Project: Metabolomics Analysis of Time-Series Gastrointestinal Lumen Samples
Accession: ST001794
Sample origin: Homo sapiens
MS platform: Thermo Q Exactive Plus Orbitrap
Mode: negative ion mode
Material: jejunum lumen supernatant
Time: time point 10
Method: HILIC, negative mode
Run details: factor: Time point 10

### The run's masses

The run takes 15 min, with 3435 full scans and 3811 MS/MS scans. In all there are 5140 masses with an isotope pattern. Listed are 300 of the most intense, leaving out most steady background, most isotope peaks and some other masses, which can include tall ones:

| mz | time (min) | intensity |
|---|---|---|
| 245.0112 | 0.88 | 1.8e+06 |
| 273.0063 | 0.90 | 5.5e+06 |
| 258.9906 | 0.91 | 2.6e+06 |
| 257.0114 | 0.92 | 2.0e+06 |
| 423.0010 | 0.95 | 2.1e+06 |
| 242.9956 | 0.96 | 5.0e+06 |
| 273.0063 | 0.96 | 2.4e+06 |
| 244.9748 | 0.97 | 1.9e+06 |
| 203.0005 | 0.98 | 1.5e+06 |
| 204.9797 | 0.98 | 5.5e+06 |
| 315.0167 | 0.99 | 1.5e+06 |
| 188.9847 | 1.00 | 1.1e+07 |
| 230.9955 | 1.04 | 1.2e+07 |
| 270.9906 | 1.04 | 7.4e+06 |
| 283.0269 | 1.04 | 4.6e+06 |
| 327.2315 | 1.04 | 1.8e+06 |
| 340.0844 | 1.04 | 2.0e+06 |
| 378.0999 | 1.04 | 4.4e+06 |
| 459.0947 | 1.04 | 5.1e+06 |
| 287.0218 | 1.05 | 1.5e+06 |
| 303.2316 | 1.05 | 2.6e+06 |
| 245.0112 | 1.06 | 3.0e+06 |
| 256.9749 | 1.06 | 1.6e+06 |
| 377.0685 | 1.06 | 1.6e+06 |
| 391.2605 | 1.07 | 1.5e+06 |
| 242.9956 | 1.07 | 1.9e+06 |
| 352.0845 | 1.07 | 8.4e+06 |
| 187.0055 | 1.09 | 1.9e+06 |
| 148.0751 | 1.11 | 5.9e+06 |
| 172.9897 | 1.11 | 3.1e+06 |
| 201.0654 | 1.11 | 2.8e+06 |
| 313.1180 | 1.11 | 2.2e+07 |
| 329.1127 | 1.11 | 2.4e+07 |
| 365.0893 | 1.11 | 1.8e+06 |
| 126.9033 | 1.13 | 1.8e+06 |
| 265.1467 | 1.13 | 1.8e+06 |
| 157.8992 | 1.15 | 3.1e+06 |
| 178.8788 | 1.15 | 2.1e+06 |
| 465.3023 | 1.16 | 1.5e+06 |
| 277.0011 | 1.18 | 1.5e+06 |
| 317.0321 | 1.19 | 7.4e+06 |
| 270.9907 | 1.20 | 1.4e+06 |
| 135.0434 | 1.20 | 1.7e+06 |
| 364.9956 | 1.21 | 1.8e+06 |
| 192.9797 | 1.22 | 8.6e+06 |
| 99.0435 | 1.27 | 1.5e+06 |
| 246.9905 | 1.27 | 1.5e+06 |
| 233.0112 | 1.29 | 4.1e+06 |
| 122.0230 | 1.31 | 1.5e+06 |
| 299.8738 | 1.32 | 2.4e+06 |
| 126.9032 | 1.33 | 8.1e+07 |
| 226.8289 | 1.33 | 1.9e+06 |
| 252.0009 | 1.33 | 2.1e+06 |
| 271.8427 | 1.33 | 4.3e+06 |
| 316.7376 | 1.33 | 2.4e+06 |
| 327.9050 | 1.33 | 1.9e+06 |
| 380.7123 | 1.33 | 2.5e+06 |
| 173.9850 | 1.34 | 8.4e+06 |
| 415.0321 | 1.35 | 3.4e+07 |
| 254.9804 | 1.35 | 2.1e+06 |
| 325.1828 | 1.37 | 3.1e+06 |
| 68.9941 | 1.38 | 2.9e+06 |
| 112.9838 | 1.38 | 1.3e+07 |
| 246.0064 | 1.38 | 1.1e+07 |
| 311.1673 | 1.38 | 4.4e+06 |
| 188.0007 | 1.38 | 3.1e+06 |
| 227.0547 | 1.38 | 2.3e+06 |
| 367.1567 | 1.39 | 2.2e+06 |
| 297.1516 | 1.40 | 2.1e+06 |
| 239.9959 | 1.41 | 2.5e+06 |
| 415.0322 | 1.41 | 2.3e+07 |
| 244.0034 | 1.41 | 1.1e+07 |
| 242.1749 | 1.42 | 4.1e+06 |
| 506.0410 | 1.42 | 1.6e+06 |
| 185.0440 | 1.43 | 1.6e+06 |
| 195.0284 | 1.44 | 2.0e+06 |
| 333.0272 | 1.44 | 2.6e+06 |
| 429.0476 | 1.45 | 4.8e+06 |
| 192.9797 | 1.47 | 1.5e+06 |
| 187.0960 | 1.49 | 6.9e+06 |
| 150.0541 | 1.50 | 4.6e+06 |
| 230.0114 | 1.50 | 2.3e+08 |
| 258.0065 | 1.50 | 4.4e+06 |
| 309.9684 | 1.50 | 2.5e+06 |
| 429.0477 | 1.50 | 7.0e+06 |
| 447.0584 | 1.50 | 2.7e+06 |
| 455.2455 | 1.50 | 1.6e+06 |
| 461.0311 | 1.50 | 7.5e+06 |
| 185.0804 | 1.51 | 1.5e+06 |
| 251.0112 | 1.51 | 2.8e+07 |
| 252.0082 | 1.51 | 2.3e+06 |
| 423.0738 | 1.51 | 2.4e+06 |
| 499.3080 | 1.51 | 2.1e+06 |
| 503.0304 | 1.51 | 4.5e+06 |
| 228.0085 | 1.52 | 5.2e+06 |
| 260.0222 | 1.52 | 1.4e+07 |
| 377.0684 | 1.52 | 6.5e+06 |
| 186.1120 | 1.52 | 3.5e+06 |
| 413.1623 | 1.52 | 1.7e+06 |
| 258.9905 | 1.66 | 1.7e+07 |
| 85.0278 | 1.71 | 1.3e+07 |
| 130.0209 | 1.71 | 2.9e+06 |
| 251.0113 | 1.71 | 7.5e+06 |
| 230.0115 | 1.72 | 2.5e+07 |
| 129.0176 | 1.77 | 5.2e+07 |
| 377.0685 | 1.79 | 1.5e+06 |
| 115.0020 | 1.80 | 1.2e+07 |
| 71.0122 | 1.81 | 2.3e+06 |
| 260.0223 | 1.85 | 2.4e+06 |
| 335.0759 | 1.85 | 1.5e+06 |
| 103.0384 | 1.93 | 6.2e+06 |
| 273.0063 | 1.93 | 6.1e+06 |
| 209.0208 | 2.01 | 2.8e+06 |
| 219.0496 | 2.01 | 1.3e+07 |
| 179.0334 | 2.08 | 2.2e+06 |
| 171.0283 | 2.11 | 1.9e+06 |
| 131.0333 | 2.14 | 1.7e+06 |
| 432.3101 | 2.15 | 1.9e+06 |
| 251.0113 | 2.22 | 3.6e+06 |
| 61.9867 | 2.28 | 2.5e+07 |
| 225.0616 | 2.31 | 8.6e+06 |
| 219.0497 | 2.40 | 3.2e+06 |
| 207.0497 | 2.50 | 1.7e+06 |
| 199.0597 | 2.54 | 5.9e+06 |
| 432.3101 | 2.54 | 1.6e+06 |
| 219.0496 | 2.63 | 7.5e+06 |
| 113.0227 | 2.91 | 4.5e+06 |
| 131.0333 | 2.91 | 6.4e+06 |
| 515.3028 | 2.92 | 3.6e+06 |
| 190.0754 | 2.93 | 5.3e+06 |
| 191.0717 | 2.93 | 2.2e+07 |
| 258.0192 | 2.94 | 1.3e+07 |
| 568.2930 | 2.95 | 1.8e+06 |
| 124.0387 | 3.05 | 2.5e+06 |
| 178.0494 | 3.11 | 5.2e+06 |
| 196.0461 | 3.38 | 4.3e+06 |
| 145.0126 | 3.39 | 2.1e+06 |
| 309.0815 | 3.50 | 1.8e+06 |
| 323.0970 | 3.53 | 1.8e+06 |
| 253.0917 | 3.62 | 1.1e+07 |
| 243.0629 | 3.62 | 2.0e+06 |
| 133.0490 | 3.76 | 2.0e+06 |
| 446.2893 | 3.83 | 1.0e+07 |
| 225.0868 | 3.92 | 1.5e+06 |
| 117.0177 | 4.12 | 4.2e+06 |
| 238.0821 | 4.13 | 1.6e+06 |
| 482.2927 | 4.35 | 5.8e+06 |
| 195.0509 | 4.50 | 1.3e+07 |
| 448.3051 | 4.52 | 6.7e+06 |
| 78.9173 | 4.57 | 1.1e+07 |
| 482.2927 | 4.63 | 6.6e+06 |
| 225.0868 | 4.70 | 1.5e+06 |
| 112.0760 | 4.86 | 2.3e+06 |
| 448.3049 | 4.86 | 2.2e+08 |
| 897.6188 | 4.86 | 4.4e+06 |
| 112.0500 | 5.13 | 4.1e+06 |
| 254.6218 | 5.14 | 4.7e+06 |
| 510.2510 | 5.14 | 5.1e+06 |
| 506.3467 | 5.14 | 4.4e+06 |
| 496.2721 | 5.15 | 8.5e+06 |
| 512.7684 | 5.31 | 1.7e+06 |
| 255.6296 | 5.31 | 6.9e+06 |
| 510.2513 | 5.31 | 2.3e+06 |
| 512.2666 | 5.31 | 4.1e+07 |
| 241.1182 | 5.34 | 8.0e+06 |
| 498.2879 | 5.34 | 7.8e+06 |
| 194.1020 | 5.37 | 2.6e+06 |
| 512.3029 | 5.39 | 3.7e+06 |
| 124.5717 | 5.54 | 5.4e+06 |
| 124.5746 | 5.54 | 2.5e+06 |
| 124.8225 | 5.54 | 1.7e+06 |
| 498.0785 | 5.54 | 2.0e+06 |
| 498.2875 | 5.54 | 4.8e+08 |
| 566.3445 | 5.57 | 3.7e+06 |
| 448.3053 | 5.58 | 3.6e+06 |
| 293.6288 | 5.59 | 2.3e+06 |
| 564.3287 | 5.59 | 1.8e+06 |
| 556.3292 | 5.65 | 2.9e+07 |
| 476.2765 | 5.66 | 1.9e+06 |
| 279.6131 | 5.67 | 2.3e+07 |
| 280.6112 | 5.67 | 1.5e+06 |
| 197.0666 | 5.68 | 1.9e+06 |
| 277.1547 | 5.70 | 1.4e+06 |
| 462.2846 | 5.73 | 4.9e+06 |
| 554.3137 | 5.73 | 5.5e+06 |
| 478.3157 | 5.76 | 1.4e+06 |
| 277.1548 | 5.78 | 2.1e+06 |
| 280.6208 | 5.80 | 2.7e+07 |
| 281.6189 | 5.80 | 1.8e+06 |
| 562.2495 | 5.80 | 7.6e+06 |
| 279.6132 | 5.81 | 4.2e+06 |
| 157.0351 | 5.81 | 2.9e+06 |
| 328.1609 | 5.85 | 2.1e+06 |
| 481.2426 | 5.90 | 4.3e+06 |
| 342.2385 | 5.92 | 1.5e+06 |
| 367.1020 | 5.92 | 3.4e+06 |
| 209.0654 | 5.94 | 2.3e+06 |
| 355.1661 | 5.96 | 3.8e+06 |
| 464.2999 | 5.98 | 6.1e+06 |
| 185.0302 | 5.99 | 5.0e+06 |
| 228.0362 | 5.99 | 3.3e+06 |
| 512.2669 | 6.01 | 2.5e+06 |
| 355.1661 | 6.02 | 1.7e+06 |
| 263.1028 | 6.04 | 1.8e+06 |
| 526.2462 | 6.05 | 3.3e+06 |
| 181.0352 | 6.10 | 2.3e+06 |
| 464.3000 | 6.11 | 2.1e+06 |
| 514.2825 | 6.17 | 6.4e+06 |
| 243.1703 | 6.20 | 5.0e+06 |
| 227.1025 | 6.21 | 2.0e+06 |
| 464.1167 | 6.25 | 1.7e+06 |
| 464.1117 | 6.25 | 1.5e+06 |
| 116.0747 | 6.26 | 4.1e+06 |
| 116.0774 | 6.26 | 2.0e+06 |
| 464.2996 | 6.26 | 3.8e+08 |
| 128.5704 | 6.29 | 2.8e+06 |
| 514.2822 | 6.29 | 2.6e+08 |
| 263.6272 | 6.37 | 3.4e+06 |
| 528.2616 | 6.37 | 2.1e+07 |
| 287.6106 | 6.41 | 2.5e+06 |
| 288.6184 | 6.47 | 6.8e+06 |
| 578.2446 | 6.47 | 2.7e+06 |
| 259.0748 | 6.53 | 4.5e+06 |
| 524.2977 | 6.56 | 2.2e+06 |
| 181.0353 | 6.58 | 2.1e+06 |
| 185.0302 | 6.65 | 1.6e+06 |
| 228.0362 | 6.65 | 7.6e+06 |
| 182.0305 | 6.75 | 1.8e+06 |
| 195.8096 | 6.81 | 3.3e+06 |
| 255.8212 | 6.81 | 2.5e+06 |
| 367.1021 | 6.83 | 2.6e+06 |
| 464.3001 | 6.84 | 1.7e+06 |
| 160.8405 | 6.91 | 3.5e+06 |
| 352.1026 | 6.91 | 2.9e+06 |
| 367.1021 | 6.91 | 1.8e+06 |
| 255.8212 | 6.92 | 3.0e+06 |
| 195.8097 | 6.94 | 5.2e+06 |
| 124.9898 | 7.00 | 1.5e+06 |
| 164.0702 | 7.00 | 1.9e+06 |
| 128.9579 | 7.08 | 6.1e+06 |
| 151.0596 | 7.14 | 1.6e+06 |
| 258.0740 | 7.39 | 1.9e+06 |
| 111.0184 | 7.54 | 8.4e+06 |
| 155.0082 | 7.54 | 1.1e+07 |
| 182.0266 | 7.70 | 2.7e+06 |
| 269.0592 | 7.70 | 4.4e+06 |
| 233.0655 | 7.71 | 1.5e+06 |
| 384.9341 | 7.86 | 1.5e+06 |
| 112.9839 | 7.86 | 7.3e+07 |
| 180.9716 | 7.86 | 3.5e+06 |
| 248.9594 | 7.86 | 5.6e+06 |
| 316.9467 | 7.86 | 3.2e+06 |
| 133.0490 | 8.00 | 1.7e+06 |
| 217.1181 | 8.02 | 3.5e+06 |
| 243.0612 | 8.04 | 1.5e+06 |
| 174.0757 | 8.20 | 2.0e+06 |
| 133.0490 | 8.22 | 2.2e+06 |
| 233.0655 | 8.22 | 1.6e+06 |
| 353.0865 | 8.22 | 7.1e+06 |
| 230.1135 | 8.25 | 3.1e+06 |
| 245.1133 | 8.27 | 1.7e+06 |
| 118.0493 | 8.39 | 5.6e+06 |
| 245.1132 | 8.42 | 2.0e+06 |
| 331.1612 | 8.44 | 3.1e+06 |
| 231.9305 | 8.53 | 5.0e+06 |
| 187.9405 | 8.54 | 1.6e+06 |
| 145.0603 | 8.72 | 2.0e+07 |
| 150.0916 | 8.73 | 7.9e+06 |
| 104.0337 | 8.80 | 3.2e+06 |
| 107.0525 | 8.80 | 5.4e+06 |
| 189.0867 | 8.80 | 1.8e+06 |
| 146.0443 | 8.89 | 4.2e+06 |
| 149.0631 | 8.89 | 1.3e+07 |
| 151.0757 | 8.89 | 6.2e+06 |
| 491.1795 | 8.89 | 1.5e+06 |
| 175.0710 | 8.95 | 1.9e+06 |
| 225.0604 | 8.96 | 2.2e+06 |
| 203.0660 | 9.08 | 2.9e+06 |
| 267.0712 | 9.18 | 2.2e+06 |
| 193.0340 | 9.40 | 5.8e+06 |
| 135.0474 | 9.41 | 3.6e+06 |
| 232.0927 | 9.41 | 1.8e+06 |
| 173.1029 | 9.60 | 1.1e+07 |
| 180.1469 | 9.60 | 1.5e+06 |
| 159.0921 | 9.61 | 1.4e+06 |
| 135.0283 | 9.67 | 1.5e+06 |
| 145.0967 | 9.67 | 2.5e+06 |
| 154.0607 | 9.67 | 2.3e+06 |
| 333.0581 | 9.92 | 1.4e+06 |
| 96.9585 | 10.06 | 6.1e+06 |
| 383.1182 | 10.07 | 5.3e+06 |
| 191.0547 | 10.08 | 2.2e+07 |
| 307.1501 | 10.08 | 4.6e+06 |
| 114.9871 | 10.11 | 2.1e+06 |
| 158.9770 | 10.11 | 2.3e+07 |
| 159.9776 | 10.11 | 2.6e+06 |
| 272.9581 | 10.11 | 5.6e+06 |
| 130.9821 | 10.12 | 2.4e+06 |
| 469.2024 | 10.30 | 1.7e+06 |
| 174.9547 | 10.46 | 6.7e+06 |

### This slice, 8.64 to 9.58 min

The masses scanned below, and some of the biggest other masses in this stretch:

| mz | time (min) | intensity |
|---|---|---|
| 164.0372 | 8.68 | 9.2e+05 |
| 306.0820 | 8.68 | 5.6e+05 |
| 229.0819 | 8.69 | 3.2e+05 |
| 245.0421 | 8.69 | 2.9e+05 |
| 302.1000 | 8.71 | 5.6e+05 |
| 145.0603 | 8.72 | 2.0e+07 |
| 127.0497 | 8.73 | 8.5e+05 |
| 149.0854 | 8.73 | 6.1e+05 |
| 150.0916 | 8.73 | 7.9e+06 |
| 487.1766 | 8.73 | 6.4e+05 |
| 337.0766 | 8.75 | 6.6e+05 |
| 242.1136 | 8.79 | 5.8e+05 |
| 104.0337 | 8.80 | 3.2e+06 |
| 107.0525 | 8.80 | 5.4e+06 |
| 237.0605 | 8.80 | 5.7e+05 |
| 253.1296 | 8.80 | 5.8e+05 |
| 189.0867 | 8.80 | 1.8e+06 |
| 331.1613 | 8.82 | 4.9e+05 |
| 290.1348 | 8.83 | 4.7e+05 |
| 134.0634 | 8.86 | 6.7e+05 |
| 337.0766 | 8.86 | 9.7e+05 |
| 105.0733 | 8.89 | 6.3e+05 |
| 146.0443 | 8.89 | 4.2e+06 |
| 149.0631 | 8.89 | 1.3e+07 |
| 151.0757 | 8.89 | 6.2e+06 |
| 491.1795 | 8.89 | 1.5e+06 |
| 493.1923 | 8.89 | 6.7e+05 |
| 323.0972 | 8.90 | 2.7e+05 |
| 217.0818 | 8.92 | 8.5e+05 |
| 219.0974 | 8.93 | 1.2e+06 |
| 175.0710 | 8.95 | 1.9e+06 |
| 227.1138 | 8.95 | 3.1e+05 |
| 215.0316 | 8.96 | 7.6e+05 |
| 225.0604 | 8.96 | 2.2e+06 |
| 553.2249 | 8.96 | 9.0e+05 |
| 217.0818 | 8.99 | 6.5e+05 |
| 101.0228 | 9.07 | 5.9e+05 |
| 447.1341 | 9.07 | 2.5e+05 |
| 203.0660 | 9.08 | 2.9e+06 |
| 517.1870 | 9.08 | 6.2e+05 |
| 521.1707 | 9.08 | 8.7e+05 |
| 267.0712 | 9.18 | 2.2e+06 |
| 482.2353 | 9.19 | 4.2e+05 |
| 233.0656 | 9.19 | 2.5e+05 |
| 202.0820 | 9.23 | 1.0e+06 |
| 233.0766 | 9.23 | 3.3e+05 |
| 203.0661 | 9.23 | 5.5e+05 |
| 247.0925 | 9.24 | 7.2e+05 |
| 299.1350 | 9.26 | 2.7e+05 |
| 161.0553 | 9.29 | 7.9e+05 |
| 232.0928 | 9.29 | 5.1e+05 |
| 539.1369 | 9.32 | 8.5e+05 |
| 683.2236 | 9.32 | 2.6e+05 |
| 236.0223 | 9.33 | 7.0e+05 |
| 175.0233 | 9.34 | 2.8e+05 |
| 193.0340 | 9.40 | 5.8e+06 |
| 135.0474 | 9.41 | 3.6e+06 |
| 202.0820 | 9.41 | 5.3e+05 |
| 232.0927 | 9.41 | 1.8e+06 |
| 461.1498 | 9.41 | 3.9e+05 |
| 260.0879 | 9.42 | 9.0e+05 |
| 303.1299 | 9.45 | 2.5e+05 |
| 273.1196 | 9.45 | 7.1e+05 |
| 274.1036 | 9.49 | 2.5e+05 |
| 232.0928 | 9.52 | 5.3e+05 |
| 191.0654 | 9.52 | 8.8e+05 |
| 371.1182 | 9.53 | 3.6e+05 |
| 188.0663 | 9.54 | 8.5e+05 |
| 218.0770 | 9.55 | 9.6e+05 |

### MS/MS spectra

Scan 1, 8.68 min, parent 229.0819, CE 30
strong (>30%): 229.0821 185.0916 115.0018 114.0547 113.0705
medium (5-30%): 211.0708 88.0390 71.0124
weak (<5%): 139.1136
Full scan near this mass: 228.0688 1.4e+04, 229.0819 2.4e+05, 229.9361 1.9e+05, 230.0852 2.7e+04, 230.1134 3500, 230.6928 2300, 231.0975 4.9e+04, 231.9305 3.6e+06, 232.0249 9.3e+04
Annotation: The ion is C9H13N2O5-. Confidence 1.00.
Annotated peaks: 229.0821 precursor; 211.0708 C9H11N2O4- loss of H2O; 185.0916 C8H13N2O3- loss of CO2; 115.0018 C4H3O4-; 114.0547 C5H8NO2-; 113.0705 C5H9N2O-; 88.0390 C3H6NO2-; 71.0124 C3H3O2-

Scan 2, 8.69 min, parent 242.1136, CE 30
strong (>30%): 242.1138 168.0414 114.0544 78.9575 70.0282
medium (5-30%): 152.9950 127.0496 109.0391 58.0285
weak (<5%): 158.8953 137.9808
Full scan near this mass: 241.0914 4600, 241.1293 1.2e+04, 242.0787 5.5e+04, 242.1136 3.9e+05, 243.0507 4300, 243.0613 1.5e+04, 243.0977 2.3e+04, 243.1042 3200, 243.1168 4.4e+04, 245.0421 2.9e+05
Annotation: The ion is C10H16N3O4-. Possibly formed in the source. Confidence 1.00.
Annotated peaks: 242.1138 precursor; 168.0414 C8H8O4-•; 127.0496 C5H7N2O2-; 114.0544 C5H8NO2-; 109.0391 C5H5N2O-; 70.0282 C3H4NO-; 58.0285 C2H4NO-

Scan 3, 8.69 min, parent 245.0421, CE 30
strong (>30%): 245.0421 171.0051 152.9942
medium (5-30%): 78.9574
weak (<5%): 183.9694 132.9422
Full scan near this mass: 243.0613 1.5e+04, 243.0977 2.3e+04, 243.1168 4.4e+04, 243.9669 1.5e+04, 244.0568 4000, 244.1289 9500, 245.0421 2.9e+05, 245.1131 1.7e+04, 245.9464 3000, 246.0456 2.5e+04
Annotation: The ion is C6H14O8P-. Confidence 1.00.
Annotated peaks: 245.0421 precursor; 171.0051 C3H8O6P- loss of C3H6O2; 152.9942 C3H6O5P- loss of C3H8O3; 78.9574 O3P-

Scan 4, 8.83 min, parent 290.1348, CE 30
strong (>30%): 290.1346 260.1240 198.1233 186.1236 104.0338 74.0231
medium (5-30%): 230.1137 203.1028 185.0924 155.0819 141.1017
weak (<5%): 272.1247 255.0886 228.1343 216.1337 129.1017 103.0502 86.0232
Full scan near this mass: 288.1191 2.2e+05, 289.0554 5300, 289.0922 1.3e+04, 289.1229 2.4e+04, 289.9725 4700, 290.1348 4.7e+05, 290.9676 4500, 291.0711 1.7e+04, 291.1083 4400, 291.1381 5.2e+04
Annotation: The ion is C11H20N3O6-. Confidence 1.00.
Annotated peaks: 290.1346 precursor; 260.1240 C10H18N3O5- loss of CH2O; 228.1343 C10H18N3O3- loss of CH2O3; 216.1337 C9H18N3O3- loss of C2H2O3; 203.1028 C8H15N2O4- loss of C3H5NO2; 198.1233 C9H16N3O2- loss of C2H4O4; 186.1236 C8H16N3O2-; 185.0924 C8H13N2O3-; 155.0819 C7H11N2O2-; 141.1017 C7H13N2O-; 129.1017 C6H13N2O-; 104.0338 C3H6NO3-; 74.0231 C2H4NO2-

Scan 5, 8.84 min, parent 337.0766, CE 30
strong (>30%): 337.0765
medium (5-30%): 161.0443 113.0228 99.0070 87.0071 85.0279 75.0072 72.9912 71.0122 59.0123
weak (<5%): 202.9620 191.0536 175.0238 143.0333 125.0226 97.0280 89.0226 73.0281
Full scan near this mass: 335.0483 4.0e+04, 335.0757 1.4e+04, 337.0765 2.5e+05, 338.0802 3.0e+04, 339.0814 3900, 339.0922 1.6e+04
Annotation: C12H17O11-; most likely C12H18O11 as [M-H]-. No structure assigned. Confidence 0.97.
Annotated peaks: 337.0765 precursor; 191.0536 C7H11O6-; 175.0238 C6H7O6-; 161.0443 C6H9O5-; 143.0333 C6H7O4-; 125.0226 C6H5O3-; 113.0228 C5H5O3-; 99.0070 C4H3O3-; 97.0280 C5H5O2-; 89.0226 C3H5O3-; 87.0071 C3H3O3-; 85.0279 C4H5O2-; 75.0072 C2H3O3-; 73.0281 C3H5O2-; 71.0122 C3H3O2-; 59.0123 C2H3O2-

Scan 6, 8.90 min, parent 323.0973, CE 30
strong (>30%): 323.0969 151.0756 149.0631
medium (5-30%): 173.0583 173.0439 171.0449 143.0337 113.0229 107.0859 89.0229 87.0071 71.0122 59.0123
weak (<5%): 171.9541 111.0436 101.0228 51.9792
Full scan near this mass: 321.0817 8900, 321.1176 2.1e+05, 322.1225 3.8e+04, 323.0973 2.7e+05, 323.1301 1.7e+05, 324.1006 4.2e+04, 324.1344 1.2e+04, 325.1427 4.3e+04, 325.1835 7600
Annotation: Tentative composition C12H19O10-. Confidence 0.60.
Annotated peaks: 323.0969 precursor; 173.0583 C11H9O2-; 173.0439 C7H9O5-; 151.0756 C9H11O2-; 143.0337 C6H7O4-; 113.0229 C5H5O3-; 111.0436 C6H7O2-; 107.0859 C8H11-; 101.0228 C4H5O3-; 89.0229 C3H5O3-; 87.0071 C3H3O3-; 71.0122 C3H3O2-

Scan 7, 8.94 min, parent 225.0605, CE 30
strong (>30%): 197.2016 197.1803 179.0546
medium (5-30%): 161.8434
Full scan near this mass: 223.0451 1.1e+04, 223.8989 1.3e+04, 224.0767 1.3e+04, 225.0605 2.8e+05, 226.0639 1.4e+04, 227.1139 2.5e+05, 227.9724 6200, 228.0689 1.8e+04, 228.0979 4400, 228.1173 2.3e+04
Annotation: The ion is C7H13O8-. Confidence 0.97.
Annotated peaks: 179.0546 C6H11O6- loss of CH2O2

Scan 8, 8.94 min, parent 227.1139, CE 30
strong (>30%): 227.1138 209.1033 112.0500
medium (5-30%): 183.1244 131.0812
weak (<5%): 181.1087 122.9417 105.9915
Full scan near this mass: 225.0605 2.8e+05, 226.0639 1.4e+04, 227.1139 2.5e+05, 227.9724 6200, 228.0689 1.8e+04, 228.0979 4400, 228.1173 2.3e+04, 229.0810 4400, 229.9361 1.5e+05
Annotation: The ion is C9H15N4O3-. This ion alone may not settle the call. Confidence 0.91.
Annotated peaks: 227.1138 precursor; 209.1033 C9H13N4O2- loss of H2O; 183.1244 C8H15N4O- loss of CO2; 131.0812 C5H11N2O2- loss of C4H4N2O; 112.0500 C4H6N3O-

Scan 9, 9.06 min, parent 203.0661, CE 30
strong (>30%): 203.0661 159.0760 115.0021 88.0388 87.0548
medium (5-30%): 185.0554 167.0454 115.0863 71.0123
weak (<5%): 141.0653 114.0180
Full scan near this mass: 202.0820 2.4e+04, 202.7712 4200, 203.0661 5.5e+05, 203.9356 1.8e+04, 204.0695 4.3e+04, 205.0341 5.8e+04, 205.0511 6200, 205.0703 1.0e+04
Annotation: The ion is C7H11N2O5-. Confidence 1.00.
Annotated peaks: 203.0661 precursor; 185.0554 C7H9N2O4- loss of H2O; 167.0454 C7H7N2O3- loss of 2 H2O; 159.0760 C6H11N2O3- loss of CO2; 141.0653 C6H9N2O2- loss of CH2O3; 115.0863 C5H11N2O- loss of C2O4; 115.0021 C4H3O4- loss of C3H8N2O; 88.0388 C3H6NO2-; 87.0548 C3H7N2O-; 71.0123 C3H3O2-

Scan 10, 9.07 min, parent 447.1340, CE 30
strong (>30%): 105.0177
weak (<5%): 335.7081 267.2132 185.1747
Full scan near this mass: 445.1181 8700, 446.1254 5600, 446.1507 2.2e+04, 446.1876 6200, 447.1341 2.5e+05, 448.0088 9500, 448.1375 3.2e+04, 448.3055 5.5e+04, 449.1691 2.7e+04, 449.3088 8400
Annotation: Tentative composition C15H27O15-. Confidence 0.68.
Annotated peaks: 105.0177 C3H5O4-

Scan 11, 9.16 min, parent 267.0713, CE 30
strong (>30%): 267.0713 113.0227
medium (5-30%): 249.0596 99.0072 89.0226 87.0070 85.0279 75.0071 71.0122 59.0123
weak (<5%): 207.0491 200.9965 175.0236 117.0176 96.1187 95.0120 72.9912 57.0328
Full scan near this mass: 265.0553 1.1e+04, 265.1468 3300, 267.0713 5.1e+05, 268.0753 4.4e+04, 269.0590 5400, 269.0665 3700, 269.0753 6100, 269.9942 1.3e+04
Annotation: The ion is C9H15O9-. Confidence 1.00.
Annotated peaks: 267.0713 precursor; 249.0596 C9H13O8- loss of H2O; 175.0236 C6H7O6- loss of C3H8O3; 113.0227 C5H5O3-; 99.0072 C4H3O3-; 95.0120 C5H3O2-; 89.0226 C3H5O3-; 87.0070 C3H3O3-; 85.0279 C4H5O2-; 75.0071 C2H3O3-; 71.0122 C3H3O2-; 59.0123 C2H3O2-

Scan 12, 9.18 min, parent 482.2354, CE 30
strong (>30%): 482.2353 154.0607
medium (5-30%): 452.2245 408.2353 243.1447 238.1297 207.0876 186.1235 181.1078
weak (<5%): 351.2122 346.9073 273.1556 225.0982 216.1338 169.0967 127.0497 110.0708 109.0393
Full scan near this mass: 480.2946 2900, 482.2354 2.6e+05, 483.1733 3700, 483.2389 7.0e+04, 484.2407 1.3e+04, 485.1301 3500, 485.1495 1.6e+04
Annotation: C20H32N7O7-; most likely C20H33N7O7 as [M-H]-. No structure assigned. Confidence 0.98.
Annotated peaks: 482.2353 precursor; 452.2245 C19H30N7O6- loss of CH2O; 243.1447 C10H19N4O3-; 216.1338 C9H18N3O3-; 207.0876 C9H11N4O2-; 186.1235 C8H16N3O2-; 181.1078 C8H13N4O-; 169.0967 C8H13N2O2-; 154.0607 C6H8N3O2-; 127.0497 C5H7N2O2-; 110.0708 C5H8N3-; 109.0393 C5H5N2O-

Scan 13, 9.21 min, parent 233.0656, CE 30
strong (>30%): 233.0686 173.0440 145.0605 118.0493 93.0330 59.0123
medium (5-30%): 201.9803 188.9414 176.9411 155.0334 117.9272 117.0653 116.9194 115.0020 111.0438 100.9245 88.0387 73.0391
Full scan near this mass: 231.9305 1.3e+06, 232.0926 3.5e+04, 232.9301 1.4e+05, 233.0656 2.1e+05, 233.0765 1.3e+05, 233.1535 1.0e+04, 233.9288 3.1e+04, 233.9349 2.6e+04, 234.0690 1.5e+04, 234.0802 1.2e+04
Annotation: Tentative composition C9H13O7-. Confidence 0.75. The spectrum may be mixed.
Annotated peaks: 173.0440 C7H9O5- loss of C2H4O2; 155.0334 C7H7O4- loss of C2H6O3; 115.0020 C4H3O4-; 111.0438 C6H7O2-; 93.0330 C6H5O-; 59.0123 C2H3O2-

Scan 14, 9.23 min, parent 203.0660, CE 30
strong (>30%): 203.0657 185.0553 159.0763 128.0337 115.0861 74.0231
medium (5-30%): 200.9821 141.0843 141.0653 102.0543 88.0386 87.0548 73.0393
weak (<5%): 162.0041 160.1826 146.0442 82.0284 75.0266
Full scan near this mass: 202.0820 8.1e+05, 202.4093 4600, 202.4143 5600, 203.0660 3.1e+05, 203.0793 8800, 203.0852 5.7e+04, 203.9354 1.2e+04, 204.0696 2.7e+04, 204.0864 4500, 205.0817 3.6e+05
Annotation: Likely glycyl-glutamate, NCC(=O)NC(CCC(=O)O)C(=O)O or a close isomer (C7H12N2O5, [M-H]-). Confidence 0.77.
Annotated peaks: 203.0657 precursor; 185.0553 C7H9N2O4- loss of H2O; 159.0763 C6H11N2O3- loss of CO2; 141.0653 C6H9N2O2- loss of CH2O3; 128.0337 C5H6NO3- loss of C2H5NO2; 115.0861 C5H11N2O- loss of C2O4; 102.0543 C4H8NO2-; 88.0386 C3H6NO2-; 87.0548 C3H7N2O-; 74.0231 C2H4NO2-; 73.0393 C2H5N2O-

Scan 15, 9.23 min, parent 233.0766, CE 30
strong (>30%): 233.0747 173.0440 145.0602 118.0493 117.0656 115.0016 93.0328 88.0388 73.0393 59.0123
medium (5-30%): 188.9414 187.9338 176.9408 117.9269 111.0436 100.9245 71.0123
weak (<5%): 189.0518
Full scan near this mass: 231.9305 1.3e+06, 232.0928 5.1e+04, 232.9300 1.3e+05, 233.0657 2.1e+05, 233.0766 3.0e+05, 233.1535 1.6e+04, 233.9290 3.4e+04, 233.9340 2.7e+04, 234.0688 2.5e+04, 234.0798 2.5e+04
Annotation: [M-H]- of C8H14N2O6; a weak lead is Thr-Asp, CC(O)C(N)C(=O)NC(CC(=O)O)C(=O)O or something close to it. Confidence 0.54. The spectrum may be mixed.
Annotated peaks: 233.0747 precursor; 173.0440 C7H9O5- loss of CH4N2O; 145.0602 C5H9N2O3- loss of C3H4O3; 118.0493 C4H8NO3-; 117.0656 C4H9N2O2-; 115.0016 C4H3O4-; 111.0436 C6H7O2-; 93.0328 C6H5O-; 88.0388 C3H6NO2-; 73.0393 C2H5N2O-; 71.0123 C3H3O2-

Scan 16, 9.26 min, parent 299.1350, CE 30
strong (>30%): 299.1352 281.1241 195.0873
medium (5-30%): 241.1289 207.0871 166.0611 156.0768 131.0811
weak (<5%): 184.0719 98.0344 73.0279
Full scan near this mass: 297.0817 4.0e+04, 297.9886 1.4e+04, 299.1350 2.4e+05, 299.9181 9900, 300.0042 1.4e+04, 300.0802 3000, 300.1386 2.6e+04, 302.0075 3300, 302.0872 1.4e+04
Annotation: Tentative composition C12H19N4O5-. Confidence 0.65.
Annotated peaks: 299.1352 precursor; 281.1241 C12H17N4O4- loss of H2O; 241.1289 C10H17N4O3- loss of C2H2O2; 207.0871 C9H11N4O2- loss of C3H8O3; 195.0873 C8H11N4O2-; 166.0611 C7H8N3O2-; 156.0768 C6H10N3O2-; 131.0811 C5H11N2O2-; 98.0344 C3H4N3O-; 73.0279 C3H5O2-
Ranked candidates for C12H20N4O5 [M-H]-: Gln-Gly-Pro, NC(=O)CCC(N)C(=O)NCC(=O)N1CCCC1C(=O)O (22%); Asn-Ala-Pro, CC(NC(=O)C(N)CC(N)=O)C(=O)N1CCCC1C(=O)O (8%); Pro-Gln-Gly, NC(=O)CCC(NC(=O)C1CCCN1)C(=O)NCC(=O)O (5%); not listed (65%)

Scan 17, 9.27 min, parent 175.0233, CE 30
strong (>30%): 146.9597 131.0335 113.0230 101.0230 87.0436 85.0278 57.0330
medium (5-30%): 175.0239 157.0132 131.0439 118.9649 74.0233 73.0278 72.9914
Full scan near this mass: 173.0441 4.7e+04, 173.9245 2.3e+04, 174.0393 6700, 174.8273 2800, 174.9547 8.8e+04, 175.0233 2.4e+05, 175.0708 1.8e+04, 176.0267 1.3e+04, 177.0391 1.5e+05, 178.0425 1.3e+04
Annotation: The ion is C6H7O6-. Confidence 0.92.
Annotated peaks: 175.0239 precursor; 157.0132 C6H5O5- loss of H2O; 131.0335 C5H7O4- loss of CO2; 113.0230 C5H5O3- loss of CH2O3; 101.0230 C4H5O3- loss of C2H2O3; 87.0436 C4H7O2- loss of C2O4; 85.0278 C4H5O2- loss of C2H2O4; 73.0278 C3H5O2-; 72.9914 C2HO3-

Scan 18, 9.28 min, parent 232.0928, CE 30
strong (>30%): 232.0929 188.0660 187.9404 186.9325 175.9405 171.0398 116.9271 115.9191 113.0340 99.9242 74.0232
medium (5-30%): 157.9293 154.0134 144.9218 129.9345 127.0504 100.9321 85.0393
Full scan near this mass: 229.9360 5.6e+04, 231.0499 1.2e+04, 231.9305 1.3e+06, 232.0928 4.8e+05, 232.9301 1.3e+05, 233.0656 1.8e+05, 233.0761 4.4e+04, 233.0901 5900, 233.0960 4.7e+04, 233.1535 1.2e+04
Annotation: [M-H]- of C8H15N3O5; a weak lead is Asn-Thr, CC(O)C(NC(=O)C(N)CC(N)=O)C(=O)O or something close to it. Some main peaks are unassigned, so the spectrum may be mixed. The spectrum may be mixed.

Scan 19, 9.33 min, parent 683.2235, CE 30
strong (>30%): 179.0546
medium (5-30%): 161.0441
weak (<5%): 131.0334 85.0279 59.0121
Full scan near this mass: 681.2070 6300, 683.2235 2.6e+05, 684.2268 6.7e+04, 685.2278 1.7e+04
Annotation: Tentative composition C24H43O22-. Confidence 0.76.
Annotated peaks: 179.0546 C6H11O6-; 161.0441 C6H9O5-

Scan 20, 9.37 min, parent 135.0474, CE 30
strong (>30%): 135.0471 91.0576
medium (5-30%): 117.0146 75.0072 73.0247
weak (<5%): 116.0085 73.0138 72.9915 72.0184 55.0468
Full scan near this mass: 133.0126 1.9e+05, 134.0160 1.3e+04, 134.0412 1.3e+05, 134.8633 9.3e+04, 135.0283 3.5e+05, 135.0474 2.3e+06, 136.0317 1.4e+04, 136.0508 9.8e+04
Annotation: Losses from the precursor: CO2 to 91.0576. Formula candidates: C5H11O2S- 0.10.

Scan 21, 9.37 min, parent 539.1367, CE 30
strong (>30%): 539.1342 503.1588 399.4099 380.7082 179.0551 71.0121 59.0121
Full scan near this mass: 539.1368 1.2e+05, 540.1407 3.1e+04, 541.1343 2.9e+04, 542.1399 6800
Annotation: [M+Cl]- of C18H32O16; a weak lead is Melezitose, OCC1OC(OC2C(O)C(CO)OC2(CO)OC2OC(CO)C(O)C(O)C2O)C(O)C(O)C1O or something close to it.

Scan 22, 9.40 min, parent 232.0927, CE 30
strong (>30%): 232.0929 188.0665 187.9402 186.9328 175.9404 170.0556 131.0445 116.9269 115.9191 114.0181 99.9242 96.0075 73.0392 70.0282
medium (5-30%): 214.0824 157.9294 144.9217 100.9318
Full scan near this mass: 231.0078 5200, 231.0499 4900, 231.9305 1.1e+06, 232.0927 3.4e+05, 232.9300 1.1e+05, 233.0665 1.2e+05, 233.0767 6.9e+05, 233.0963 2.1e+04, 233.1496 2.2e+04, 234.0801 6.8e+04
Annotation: C8H14N3O5-; most likely C8H15N3O5 as [M-H]-. No structure assigned. Confidence 1.00.
Annotated peaks: 232.0929 precursor; 214.0824 C8H12N3O4- loss of H2O; 188.0665 C6H10N3O4- loss of C2H4O; 170.0556 C6H8N3O3- loss of C2H6O2; 131.0445 C4H7N2O3-; 114.0181 C4H4NO3-; 96.0075 C4H2NO2-; 73.0392 C2H5N2O-; 70.0282 C3H4NO-
Ranked candidates for C8H15N3O5 [M-H]-: Thr-Asn, CC(O)C(N)C(=O)NC(CC(N)=O)C(=O)O (48%); not listed (52%)

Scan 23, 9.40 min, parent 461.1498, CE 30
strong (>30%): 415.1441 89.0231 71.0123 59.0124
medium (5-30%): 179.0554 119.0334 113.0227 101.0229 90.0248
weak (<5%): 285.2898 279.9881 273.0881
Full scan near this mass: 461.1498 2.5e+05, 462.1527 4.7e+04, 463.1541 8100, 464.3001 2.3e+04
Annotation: The ion is C16H29O15-. Confidence 0.99.
Annotated peaks: 415.1441 C15H27O13- loss of CH2O2; 179.0554 C6H11O6-; 119.0334 C4H7O4-; 113.0227 C5H5O3-; 101.0229 C4H5O3-; 89.0231 C3H5O3-; 71.0123 C3H3O2-; 59.0124 C2H3O2-

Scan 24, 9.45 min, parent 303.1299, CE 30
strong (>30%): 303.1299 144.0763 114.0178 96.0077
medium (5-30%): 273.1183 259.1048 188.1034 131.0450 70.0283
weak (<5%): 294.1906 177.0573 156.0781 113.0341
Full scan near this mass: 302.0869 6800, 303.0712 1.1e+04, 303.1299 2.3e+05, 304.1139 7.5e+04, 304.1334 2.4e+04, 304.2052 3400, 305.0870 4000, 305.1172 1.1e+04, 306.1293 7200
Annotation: The ion is C11H19N4O6-. Confidence 1.00.
Annotated peaks: 303.1299 precursor; 273.1183 C10H17N4O5- loss of CH2O; 144.0763 C5H10N3O2-; 131.0450 C4H7N2O3-; 114.0178 C4H4NO3-; 113.0341 C4H5N2O2-; 96.0077 C4H2NO2-; 70.0283 C3H4NO-

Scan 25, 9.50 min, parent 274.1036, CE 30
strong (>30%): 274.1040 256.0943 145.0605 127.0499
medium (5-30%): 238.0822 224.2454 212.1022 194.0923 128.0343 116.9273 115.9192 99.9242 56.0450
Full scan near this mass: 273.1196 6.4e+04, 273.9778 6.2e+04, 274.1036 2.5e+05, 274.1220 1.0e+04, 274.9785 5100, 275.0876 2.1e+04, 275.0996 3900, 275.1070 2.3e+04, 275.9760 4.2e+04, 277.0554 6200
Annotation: The ion is C10H16N3O6-. Confidence 1.00.
Annotated peaks: 274.1040 precursor; 238.0822 C10H12N3O4- loss of 2 H2O; 212.1022 C9H14N3O3- loss of CH2O3; 194.0923 C9H12N3O2- loss of CH4O4; 145.0605 C5H9N2O3-; 128.0343 C5H6NO3-; 127.0499 C5H7N2O2-

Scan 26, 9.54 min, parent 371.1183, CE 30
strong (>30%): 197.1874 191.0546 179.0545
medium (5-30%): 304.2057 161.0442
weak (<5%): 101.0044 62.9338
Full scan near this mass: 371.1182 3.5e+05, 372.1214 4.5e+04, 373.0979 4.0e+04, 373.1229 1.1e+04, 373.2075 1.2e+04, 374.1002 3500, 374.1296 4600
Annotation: The ion is C13H23O12-. Confidence 0.92.
Annotated peaks: 191.0546 C7H11O6-; 179.0545 C6H11O6-; 161.0442 C6H9O5-

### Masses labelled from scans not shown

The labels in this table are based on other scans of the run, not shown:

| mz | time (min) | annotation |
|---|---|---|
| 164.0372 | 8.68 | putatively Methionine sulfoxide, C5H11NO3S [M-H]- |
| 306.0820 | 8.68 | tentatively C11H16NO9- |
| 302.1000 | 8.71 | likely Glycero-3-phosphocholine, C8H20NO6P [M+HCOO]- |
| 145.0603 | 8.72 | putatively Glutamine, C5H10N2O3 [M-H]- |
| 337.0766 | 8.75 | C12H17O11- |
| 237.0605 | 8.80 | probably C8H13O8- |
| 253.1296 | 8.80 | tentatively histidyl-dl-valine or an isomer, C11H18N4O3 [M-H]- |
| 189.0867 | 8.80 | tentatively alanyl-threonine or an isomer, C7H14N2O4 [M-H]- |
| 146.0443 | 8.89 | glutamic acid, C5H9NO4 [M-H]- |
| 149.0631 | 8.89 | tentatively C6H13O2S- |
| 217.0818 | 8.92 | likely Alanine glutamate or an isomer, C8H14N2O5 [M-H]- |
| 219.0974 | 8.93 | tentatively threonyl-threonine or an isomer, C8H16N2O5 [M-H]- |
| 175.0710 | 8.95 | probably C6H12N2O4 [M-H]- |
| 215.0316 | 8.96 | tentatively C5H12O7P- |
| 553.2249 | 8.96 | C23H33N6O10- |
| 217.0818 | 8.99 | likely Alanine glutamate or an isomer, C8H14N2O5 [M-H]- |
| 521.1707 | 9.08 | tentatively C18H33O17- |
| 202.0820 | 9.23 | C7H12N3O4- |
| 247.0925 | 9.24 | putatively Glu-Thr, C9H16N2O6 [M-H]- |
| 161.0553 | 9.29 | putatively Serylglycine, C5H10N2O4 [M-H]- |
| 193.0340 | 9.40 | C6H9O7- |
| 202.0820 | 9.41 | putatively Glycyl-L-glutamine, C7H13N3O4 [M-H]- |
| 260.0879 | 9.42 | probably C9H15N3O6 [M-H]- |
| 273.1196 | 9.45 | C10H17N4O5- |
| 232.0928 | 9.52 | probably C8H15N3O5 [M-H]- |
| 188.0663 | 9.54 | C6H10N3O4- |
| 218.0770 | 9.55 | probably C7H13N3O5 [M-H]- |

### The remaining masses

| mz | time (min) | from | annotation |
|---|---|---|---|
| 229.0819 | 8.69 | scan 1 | C9H13N2O5- |
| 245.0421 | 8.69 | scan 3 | C6H14O8P- |
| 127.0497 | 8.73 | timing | probably [M-H-H2O]- of the molecule that gives 145.0603 (putatively Glutamine) |
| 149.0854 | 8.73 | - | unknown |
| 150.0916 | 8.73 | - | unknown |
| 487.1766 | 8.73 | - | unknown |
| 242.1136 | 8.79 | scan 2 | C10H16N3O4- |
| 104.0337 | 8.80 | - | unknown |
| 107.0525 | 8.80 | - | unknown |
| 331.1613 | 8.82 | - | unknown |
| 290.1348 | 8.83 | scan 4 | C11H20N3O6- |
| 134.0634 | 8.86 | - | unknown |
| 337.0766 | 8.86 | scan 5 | probably C12H18O11 [M-H]- |
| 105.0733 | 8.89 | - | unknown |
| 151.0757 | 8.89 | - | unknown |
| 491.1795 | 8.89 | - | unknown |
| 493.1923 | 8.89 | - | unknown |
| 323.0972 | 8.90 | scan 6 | tentatively C12H19O10- |
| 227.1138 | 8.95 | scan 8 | probably C9H15N4O3- |
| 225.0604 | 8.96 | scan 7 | C7H13O8- |
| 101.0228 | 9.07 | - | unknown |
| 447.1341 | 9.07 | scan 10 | tentatively C15H27O15- |
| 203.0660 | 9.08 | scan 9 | C7H11N2O5- |
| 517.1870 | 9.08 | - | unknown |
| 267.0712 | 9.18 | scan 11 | C9H15O9- |
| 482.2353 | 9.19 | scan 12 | probably C20H33N7O7 [M-H]- |
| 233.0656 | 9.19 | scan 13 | tentatively C9H13O7- (the spectrum may be mixed) |
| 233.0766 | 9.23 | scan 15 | tentatively Thr-Asp or an isomer, C8H14N2O6 [M-H]- (the spectrum may be mixed) |
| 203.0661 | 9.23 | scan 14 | likely glycyl-glutamate or an isomer, C7H12N2O5 [M-H]- |
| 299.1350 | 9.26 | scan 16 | tentatively C12H19N4O5- |
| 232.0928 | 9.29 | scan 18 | tentatively Asn-Thr or an isomer, C8H15N3O5 [M-H]- (the spectrum may be mixed) |
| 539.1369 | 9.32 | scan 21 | tentatively Melezitose or an isomer, C18H32O16 [M+Cl]- |
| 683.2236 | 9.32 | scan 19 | tentatively C24H43O22- |
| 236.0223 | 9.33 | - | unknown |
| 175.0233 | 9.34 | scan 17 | C6H7O6- |
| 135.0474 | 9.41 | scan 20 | unknown |
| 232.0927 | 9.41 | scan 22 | probably C8H15N3O5 [M-H]- |
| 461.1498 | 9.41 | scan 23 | C16H29O15- |
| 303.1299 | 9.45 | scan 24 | C11H19N4O6- |
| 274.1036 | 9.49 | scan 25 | C10H16N3O6- |
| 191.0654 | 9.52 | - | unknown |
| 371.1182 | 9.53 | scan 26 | C13H23O12- |

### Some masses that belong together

- At 8.72 min, 2 masses probably come from one molecule, putatively Glutamine (C5H10N2O3): 145.0603 [M-H]- and 127.0497 [M-H-H2O]-.